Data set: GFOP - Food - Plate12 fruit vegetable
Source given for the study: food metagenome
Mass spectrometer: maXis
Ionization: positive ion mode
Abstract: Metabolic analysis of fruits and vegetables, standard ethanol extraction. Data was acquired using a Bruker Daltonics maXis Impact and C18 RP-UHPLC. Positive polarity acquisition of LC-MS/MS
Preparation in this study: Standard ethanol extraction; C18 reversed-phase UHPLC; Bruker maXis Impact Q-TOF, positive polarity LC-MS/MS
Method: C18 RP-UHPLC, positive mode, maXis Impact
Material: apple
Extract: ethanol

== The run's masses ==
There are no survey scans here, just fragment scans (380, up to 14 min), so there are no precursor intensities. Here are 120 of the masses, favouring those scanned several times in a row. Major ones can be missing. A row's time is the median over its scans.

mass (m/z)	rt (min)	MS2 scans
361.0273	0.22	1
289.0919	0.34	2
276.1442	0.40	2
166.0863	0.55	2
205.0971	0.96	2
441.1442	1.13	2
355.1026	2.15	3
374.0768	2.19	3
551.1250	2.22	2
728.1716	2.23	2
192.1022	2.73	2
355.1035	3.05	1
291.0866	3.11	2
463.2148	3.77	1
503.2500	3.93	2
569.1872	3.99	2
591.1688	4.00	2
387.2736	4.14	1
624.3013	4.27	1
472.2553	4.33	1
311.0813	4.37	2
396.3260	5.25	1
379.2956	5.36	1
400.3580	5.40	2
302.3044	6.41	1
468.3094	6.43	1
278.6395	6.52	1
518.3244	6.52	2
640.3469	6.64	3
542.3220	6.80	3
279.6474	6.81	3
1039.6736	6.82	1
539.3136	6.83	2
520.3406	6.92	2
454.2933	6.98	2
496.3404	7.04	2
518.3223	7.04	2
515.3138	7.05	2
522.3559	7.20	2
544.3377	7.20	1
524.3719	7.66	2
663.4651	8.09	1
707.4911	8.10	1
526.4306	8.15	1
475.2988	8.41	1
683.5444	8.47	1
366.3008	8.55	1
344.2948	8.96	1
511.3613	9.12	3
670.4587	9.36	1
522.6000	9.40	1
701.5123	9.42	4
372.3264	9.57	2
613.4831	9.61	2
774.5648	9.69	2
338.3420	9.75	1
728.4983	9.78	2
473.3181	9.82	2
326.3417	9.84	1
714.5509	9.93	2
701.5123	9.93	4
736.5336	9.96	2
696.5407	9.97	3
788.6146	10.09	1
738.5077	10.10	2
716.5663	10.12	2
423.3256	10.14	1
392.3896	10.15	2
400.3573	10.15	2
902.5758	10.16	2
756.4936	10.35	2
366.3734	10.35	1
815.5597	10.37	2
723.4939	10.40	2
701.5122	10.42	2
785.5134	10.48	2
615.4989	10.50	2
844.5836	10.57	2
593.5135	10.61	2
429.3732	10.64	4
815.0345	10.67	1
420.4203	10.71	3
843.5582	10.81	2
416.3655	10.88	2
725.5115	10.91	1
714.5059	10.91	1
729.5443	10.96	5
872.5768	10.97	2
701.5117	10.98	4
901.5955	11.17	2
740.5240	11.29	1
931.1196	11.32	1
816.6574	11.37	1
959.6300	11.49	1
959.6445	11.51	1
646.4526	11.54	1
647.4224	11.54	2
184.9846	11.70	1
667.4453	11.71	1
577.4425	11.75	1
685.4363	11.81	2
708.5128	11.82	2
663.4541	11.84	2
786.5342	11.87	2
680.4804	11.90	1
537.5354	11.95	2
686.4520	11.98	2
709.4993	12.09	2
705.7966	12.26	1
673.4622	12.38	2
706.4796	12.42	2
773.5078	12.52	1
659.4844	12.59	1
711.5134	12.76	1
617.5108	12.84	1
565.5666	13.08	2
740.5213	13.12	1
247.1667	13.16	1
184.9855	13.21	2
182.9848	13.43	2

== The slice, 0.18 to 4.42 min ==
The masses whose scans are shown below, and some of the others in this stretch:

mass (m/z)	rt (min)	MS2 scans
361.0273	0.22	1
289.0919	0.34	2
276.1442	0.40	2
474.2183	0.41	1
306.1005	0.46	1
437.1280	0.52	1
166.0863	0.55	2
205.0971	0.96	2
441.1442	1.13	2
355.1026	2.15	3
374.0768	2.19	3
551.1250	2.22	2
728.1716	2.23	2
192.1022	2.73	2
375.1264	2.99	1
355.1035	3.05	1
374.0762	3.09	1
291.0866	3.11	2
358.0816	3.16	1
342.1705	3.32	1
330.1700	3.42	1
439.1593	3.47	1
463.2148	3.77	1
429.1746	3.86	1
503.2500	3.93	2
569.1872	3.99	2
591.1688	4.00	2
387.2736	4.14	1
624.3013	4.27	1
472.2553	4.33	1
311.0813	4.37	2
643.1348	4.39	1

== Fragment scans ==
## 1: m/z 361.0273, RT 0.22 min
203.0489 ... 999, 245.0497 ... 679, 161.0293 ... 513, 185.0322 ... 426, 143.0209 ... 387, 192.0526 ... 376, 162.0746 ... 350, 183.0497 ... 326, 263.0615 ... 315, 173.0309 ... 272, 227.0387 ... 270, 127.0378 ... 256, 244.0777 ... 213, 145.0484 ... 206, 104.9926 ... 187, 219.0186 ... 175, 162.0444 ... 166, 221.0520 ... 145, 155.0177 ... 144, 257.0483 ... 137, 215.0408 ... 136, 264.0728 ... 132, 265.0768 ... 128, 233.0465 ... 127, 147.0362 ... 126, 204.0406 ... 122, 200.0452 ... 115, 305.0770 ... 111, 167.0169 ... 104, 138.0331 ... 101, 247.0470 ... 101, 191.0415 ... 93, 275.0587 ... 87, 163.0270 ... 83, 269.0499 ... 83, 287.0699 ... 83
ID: Likely inorganic or metal-containing ion. A better scan would help confirm this.

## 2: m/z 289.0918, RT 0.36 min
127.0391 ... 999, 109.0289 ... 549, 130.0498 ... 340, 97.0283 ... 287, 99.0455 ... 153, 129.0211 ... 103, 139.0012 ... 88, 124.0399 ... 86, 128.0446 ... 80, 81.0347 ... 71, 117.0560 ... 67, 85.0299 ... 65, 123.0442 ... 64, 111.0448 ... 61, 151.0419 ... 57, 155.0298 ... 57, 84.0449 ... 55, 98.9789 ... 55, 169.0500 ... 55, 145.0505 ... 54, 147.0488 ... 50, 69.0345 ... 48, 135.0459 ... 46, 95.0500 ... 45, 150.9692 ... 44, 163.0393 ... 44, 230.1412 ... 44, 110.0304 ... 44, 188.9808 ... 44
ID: Composition C12H17O8+; not identified further. A better scan would help confirm this.
Assigned peaks: 169.0500: C8H9O4+; 163.0393: C9H7O3+; 127.0391: C6H7O3+; 123.0442: C7H7O2+; 111.0448: C6H7O2+; 109.0289: C6H5O2+; 97.0283: C5H5O2+; 95.0500: C6H7O+

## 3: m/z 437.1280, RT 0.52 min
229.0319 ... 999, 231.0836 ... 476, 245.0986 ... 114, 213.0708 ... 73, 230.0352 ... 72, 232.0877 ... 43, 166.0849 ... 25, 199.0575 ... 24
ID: Candidate ion formulas, none certain: C22H21N4O4S+, score 0.26.

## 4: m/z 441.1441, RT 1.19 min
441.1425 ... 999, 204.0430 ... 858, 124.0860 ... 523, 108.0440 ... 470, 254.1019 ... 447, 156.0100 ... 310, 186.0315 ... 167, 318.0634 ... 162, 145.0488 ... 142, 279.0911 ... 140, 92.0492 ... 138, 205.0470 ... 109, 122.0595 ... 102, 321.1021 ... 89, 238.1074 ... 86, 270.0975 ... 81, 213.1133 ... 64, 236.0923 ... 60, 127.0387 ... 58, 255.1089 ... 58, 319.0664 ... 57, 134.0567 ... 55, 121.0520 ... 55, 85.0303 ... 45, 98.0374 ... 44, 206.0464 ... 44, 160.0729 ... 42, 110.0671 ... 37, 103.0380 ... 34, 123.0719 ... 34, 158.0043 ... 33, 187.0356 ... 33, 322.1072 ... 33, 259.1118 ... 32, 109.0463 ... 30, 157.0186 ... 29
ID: Likely Cc1cc(C)nc(NS(=O)(=O)c2ccc(NC3OC(CO)C(O)C(O)C3O)cc2)n1 (C18H24N4O7S, [M+H]+). Class: Benzene and substituted derivatives.
Assigned peaks: 441.1425: C18H25N4O7S+ (precursor); 321.1021: C14H17N4O3S+; 318.0634: C12H16NO7S+ (*S(=O)(=O)c1ccc(NC2OC(CO)C(O)C(O)C2O)cc1); 279.0911: C12H15N4O2S+ (*Nc1ccc(S(=O)(=O)Nc2nc(C)cc(C)n2)cc1); 270.0975: C12H16NO6+; 255.1089: C10H15N4O4+; 254.1019: C12H16NO5+ (*c1ccc(NC2OC(CO)C(O)C(O)C2O)cc1); 238.1074: C12H16NO4+; 236.0923: C12H14NO4+; 213.1133: C12H13N4+; 186.0315: C11H6O3+•; 156.0100: C4H4N4OS+•; 145.0488: C6H9O4+; 134.0567: C3H8N3O3+; 127.0387: C6H7O3+; 124.0860: C6H10N3+ (*Nc1nc(C)cc(C)n1); 122.0595: C7H8NO+; 108.0440: C6H6NO+; 92.0492: C6H6N+
Possible structures for C18H24N4O7S [M+H]+ (probability): Cc1cc(C)nc(NS(=O)(=O)c2ccc(NC3OC(CO)C(O)C(O)C3O)cc2)n1 76%; something else 24%

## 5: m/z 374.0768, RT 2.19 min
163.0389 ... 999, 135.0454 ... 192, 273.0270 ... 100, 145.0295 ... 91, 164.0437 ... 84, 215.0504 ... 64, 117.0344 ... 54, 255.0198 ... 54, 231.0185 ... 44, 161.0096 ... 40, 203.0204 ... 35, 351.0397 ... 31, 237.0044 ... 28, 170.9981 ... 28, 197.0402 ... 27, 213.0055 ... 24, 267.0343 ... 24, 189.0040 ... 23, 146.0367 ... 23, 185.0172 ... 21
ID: Candidate ion formulas, none certain: C15H15F3N3O3S+, score 0.71. The first would be C15H14F3N3O3S as [M+H]+. Under C15H15F3N3O3S+: assigned ions: 255.0198 C11H6F3N2S+, 231.0185 C9H6F3N2S+, 135.0454 C5H8FO3+.

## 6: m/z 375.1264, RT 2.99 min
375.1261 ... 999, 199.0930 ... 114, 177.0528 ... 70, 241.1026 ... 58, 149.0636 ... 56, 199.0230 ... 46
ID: Tentative composition C14H24NaO10+.
Assigned peaks: 375.1261: C14H24NaO10+ (precursor); 199.0930: C8H16NaO4+; 199.0230: C8H7O6+; 177.0528: C8H10NaO3+

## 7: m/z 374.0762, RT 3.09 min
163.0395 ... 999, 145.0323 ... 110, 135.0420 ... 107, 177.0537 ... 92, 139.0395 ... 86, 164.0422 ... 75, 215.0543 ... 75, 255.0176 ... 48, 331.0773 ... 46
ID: Fragments with one fitting formula: 139.0395 C7H7O3+.

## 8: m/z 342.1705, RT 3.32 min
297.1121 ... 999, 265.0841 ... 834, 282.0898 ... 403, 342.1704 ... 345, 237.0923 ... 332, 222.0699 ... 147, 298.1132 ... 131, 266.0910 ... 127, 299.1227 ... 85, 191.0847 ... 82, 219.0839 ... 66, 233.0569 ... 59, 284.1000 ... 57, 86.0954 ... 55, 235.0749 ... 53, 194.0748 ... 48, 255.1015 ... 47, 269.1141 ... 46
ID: Tentative composition C20H24NO4+. This spectrum alone may not be enough to confirm it.

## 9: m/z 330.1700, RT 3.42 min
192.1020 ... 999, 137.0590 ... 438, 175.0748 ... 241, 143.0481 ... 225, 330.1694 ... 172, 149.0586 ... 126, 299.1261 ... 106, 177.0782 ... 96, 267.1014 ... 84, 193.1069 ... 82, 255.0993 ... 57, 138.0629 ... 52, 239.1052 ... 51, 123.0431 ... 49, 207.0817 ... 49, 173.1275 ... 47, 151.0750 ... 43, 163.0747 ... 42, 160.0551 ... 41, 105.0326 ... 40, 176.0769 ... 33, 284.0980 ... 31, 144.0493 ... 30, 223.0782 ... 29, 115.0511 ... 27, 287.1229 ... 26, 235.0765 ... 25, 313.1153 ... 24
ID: Reticuline, C19H23NO4, [M+H]+, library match (level 2). SMILES COc1ccc(CC2c3cc(O)c(OC)cc3CCN2C)cc1O. Belongs to Isoquinolines and derivatives.
Assigned peaks: 330.1694: C19H24NO4+ (precursor); 299.1261: C18H19O4+; 267.1014: C17H15O3+; 235.0765: C16H11O2+; 192.1020: C11H14NO2+ (*C1c2cc(O)c(OC)cc2CCN1C); 175.0748: C11H11O2+; 163.0747: C10H11O2+; 151.0750: C9H11O2+; 143.0481: C10H7O+; 137.0590: C8H9O2+ (*Cc1ccc(OC)c(O)c1)

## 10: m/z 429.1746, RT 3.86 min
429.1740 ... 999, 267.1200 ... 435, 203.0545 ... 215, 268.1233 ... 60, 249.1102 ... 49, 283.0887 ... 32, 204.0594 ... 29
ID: Likely formula C18H30O10 ([M+Na]+, ion C18H30NaO10+).
Assigned peaks: 429.1740: C18H30NaO10+ (precursor); 267.1200: C12H20NaO5+; 249.1102: C12H18NaO4+; 203.0545: C8H11O6+
Possible structures for C18H30O10 [M+Na]+ (probability): CC(CC=CCC(C)C(CC(=O)O)OC1OC(CO)C(O)C(O)C1O)C(=O)O 10%; something else 90%

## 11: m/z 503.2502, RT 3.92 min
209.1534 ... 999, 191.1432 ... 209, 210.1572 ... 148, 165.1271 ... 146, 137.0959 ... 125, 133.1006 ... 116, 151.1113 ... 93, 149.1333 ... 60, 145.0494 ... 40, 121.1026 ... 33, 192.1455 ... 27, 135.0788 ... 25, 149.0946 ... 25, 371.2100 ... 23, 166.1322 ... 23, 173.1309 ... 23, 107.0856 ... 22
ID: [M+H]+ of C24H38O11; a weak lead is CC1=C(C=CC(C)OC2OC(COC3OCC(O)C(O)C3O)C(O)C(O)C2O)C(C)(C)CC(=O)C1 or something close to it. Class: Fatty Acyls.
Assigned peaks: 209.1534: C13H21O2+; 191.1432: C13H19O+; 165.1271: C11H17O+; 151.1113: C10H15O+; 149.1333: C11H17+; 137.0959: C9H13O+; 133.1006: C10H13+
Possible structures for C24H38O11 [M+H]+ (probability): CC1=C(C=CC(C)OC2OC(COC3OCC(O)C(O)C3O)C(O)C(O)C2O)C(C)(C)CC(=O)C1 25%; CC1=CC(=O)CC(C)(C)C1C=CC(C)OC1OC(COC2OC(CO)C(O)C2O)C(O)C(O)C1O 7%; CC1=C(C=CC(C)OC2OC(CO)C(O)C(O)C2OC2OCC(O)(CO)C2O)C(C)(C)CC(=O)C1 5%; 3-Oxo-alpha-ionol 9-[apiosyl-(1->6)-glucoside], CC1=CC(=O)CC(C)(C)C1C=CC(C)OC1OC(COC2OCC(O)(CO)C2O)C(O)C(O)C1O 3%; something else 60%

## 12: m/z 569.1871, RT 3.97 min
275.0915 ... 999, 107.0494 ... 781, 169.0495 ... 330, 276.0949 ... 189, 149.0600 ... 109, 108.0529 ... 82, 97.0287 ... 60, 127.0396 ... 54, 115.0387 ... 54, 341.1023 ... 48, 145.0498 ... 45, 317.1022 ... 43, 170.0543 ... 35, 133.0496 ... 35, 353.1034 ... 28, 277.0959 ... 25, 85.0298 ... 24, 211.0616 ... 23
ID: Likely formula C26H32O14 ([M+H]+, ion C26H33O14+). Class: Flavonoids.
Assigned peaks: 341.1023: C19H17O6+; 317.1022: C17H17O6+; 275.0915: C15H15O5+; 169.0495: C8H9O4+; 149.0600: C9H9O2+; 145.0498: C6H9O4+; 127.0396: C6H7O3+; 115.0387: C5H7O3+; 107.0494: C7H7O+; 97.0287: C5H5O2+

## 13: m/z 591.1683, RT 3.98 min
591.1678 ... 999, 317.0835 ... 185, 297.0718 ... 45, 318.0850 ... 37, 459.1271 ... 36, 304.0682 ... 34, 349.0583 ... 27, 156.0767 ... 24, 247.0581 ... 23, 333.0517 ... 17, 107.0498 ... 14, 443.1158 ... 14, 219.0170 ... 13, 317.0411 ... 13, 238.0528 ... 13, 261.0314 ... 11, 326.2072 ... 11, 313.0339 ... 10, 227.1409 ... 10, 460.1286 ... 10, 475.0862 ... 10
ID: Elutes with scan 12, and together they fit one molecule, C26H32O14, as [M+H]+ there and [M+Na]+ here. So this ion is probably C26H32NaO14+.
Assigned peaks: 591.1678: C26H32NaO14+ (precursor); 475.0862: C20H20NaO12+; 459.1271: C21H24NaO10+; 443.1158: C17H24NaO12+; 317.0835: C11H18NaO9+; 313.0339: C16H9O7+; 297.0718: C15H14NaO5+; 247.0581: C11H12NaO5+; 227.1409: C14H20NaO+; 107.0498: C7H7O+
Possible structures for C26H32O14 [M+Na]+ (probability): O=C(CCc1ccc(O)cc1)c1c(O)cc(O)cc1OC1OC(COC2OCC(O)C(O)C2O)C(O)C(O)C1O 7%; Phloretin xylosyl-galactoside, O=C(CCc1ccc(O)cc1)c1c(O)cc(O)cc1OC1OC(CO)C(O)C(O)C1OC1OC(CO)C(O)C1O 4%; something else 89%

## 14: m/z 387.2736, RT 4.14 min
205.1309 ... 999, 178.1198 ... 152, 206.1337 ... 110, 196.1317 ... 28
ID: Composition C20H36N4NaO2+; not identified further.
Assigned peaks: 205.1309: C10H18N2NaO+; 178.1198: C9H17NNaO+

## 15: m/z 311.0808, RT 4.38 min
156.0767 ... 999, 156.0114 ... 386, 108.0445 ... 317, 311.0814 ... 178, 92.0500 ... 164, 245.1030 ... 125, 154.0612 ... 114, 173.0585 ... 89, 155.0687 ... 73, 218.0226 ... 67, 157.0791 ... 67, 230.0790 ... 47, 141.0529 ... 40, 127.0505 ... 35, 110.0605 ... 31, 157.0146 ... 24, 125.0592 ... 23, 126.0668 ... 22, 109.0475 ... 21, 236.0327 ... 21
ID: Likely Sulfadimethoxine, COc1cc(NS(=O)(=O)c2ccc(N)cc2)nc(OC)n1 (C12H14N4O4S, [M+H]+). Class: Benzene and substituted derivatives.
Assigned peaks: 311.0814: C12H15N4O4S+ (precursor); 245.1030: C12H13N4O2+; 218.0226: C6H8N3O4S+ (*S(=O)(=O)Nc1cc(OC)nc(OC)n1); 156.0767: C6H10N3O2+ (*Nc1cc(OC)nc(OC)n1); 156.0114: C6H6NO2S+ (*S(=O)(=O)c1ccc(N)cc1); 154.0612: C6H8N3O2+ (*Nc1cc(OC)nc(OC)n1); 108.0445: C6H6NO+; 92.0500: C6H6N+ (*c1ccc(N)cc1)
Possible structures for C12H14N4O4S [M+H]+ (probability): Sulfadimethoxine, COc1cc(NS(=O)(=O)c2ccc(N)cc2)nc(OC)n1 79%; sulphamoprine, COc1cc(OC)nc(NS(=O)(=O)c2ccc(N)cc2)n1 9%; Sulfadoxine, COc1ncnc(NS(=O)(=O)c2ccc(N)cc2)c1OC 5%; something else 7%

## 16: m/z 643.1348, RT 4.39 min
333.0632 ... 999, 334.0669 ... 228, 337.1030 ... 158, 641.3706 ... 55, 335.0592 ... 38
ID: Elutes with scan 15, and together they fit one molecule, C12H14N4O4S, as [M+H]+ there and [2M+Na]+ here. The ion is then C24H28N8NaO8S2+.

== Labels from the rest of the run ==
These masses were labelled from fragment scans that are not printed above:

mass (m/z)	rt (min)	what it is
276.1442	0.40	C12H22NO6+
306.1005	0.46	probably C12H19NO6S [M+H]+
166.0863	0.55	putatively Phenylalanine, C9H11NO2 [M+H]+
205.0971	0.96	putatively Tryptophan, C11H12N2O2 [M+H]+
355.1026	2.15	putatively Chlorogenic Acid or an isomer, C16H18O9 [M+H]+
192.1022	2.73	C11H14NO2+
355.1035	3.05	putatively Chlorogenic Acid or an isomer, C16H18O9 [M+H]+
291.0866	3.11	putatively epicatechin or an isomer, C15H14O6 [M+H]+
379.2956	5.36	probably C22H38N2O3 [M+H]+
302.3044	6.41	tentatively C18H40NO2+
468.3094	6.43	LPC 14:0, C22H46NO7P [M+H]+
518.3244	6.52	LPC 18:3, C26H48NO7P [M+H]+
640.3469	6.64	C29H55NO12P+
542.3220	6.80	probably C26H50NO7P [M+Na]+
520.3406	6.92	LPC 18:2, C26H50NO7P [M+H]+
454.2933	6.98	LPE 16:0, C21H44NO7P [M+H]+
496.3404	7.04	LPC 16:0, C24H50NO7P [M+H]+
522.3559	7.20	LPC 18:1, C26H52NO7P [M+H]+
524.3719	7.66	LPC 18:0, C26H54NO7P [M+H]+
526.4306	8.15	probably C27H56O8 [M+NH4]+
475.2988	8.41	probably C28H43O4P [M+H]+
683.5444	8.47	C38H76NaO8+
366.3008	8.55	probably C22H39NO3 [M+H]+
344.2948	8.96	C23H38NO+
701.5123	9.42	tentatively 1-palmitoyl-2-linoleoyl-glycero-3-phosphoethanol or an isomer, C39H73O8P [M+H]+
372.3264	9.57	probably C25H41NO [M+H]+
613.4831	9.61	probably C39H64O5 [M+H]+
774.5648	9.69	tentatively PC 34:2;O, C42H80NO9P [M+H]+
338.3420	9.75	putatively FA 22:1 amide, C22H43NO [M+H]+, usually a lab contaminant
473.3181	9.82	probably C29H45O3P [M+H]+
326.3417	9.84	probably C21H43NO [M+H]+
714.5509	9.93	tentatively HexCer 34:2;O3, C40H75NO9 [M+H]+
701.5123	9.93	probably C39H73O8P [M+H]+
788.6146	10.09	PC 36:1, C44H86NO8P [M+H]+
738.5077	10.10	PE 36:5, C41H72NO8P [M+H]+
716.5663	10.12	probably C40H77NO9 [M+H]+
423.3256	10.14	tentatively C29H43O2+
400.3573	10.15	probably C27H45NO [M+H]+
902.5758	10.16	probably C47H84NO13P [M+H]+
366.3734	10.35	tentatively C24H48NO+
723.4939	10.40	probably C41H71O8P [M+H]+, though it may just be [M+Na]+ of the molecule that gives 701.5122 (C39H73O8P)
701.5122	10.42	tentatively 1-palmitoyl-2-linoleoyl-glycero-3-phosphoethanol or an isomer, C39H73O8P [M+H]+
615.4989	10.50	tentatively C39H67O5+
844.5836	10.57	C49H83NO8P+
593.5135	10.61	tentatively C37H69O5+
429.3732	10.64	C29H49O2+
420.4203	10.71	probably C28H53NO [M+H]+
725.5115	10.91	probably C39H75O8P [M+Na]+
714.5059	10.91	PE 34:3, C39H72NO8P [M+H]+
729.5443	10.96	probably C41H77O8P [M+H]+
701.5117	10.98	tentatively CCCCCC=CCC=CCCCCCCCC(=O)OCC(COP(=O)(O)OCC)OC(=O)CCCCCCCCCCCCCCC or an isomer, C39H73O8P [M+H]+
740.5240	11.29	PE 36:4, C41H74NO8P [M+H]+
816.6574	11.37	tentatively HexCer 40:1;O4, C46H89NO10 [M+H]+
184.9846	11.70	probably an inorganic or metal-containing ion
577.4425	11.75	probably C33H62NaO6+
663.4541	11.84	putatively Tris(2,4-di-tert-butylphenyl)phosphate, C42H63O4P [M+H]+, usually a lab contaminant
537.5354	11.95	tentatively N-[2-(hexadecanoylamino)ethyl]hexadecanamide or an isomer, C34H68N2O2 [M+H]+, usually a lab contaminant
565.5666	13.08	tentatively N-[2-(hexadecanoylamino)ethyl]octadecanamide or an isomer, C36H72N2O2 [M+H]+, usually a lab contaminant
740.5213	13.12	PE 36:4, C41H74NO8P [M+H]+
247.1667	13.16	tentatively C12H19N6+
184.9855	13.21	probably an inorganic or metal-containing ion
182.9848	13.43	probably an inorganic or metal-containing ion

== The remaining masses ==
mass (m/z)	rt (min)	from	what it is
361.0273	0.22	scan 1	probably an inorganic or metal-containing ion
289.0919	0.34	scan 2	probably C12H17O8+
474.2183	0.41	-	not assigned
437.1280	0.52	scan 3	not assigned
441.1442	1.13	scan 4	likely Cc1cc(C)nc(NS(=O)(=O)c2ccc(NC3OC(CO)C(O)C(O)C3O)cc2)n1, C18H24N4O7S [M+H]+
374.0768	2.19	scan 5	not assigned
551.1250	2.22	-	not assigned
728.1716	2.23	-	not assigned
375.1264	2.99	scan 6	tentatively C14H24NaO10+
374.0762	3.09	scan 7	not assigned
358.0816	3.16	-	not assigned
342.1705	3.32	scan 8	tentatively C20H24NO4+
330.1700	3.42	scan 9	putatively Reticuline, C19H23NO4 [M+H]+
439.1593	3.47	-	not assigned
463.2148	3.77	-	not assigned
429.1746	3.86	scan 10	probably C18H30O10 [M+Na]+
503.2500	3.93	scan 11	tentatively CC1=C(C=CC(C)OC2OC(COC3OCC(O)C(O)C3O)C(O)C(O)C2O)C(C)(C)CC(=O)C1 or an isomer, C24H38O11 [M+H]+
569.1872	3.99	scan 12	probably C26H32O14 [M+H]+
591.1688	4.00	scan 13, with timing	probably [M+Na]+ of the molecule that gives 569.1872 (C26H32O14)
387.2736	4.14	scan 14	C20H36N4NaO2+
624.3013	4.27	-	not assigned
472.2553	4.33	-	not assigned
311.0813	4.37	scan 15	likely Sulfadimethoxine, C12H14N4O4S [M+H]+, often an added standard
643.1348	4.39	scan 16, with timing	probably [2M+Na]+ of the molecule that gives 311.0813 (likely Sulfadimethoxine), often an added standard
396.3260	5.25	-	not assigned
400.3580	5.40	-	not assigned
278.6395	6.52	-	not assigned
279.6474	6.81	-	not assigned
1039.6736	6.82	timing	probably [2M+H]+ of the molecule that gives 542.3220 (C26H50NO7P)
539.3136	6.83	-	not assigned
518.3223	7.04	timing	probably [M+Na]+ of the molecule that gives 496.3404 (LPC 16:0)
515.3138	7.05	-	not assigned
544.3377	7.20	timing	probably [M+Na]+ of the molecule that gives 522.3559 (LPC 18:1)
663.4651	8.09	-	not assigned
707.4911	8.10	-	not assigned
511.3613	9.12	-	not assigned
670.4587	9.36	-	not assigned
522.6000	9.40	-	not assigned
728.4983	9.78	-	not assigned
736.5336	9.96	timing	probably [M+Na]+ of the molecule that gives 714.5509 (tentatively HexCer 34:2;O3)
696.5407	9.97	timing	probably [M+H-H2O]+ of the molecule that gives 714.5509 (tentatively HexCer 34:2;O3)
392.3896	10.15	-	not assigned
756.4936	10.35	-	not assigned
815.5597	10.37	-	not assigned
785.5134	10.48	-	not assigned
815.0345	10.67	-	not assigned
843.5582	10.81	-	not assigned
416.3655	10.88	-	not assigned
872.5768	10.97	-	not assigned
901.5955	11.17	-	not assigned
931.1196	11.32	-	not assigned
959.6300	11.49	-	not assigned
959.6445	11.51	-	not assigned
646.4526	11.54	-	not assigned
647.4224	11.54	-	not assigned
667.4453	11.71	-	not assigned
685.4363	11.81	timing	probably [M+Na]+ of the molecule that gives 663.4541 (putatively Tris(2,4-di-tert-butylphenyl)phosphate), usually a lab contaminant
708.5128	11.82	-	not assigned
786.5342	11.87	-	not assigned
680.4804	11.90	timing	probably [M+NH4]+ of the molecule that gives 663.4541 (putatively Tris(2,4-di-tert-butylphenyl)phosphate), usually a lab contaminant
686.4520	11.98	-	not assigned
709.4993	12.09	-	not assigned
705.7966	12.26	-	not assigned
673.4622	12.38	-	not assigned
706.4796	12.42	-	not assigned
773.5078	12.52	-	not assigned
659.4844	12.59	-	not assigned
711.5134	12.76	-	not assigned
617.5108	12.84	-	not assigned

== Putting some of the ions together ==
- At 3.99 min, 2 masses probably come from one molecule, C26H32O14: 569.1872 [M+H]+ and 591.1688 [M+Na]+.
- At 4.37 min, 2 masses probably come from one molecule, likely Sulfadimethoxine (C12H14N4O4S), often an added standard: 311.0813 [M+H]+ and 643.1348 [2M+Na]+.
- At 6.80 min, 2 masses probably come from one molecule, C26H50NO7P: 542.3220 [M+Na]+ and 1039.6736 [2M+H]+.
- At 7.04 min, 2 masses probably come from one molecule, LPC 16:0 (C24H50NO7P): 496.3404 [M+H]+ and 518.3223 [M+Na]+.
- At 7.20 min, 2 masses probably come from one molecule, LPC 18:1 (C26H52NO7P): 522.3559 [M+H]+ and 544.3377 [M+Na]+.
- At 9.93 min, 3 masses probably come from one molecule, tentatively HexCer 34:2;O3 (C40H75NO9): 714.5509 [M+H]+, 736.5336 [M+Na]+ and 696.5407 [M+H-H2O]+.
- At 11.84 min, 3 masses probably come from one molecule, putatively Tris(2,4-di-tert-butylphenyl)phosphate (C42H63O4P), usually a lab contaminant: 663.4541 [M+H]+, 685.4363 [M+Na]+ and 680.4804 [M+NH4]+.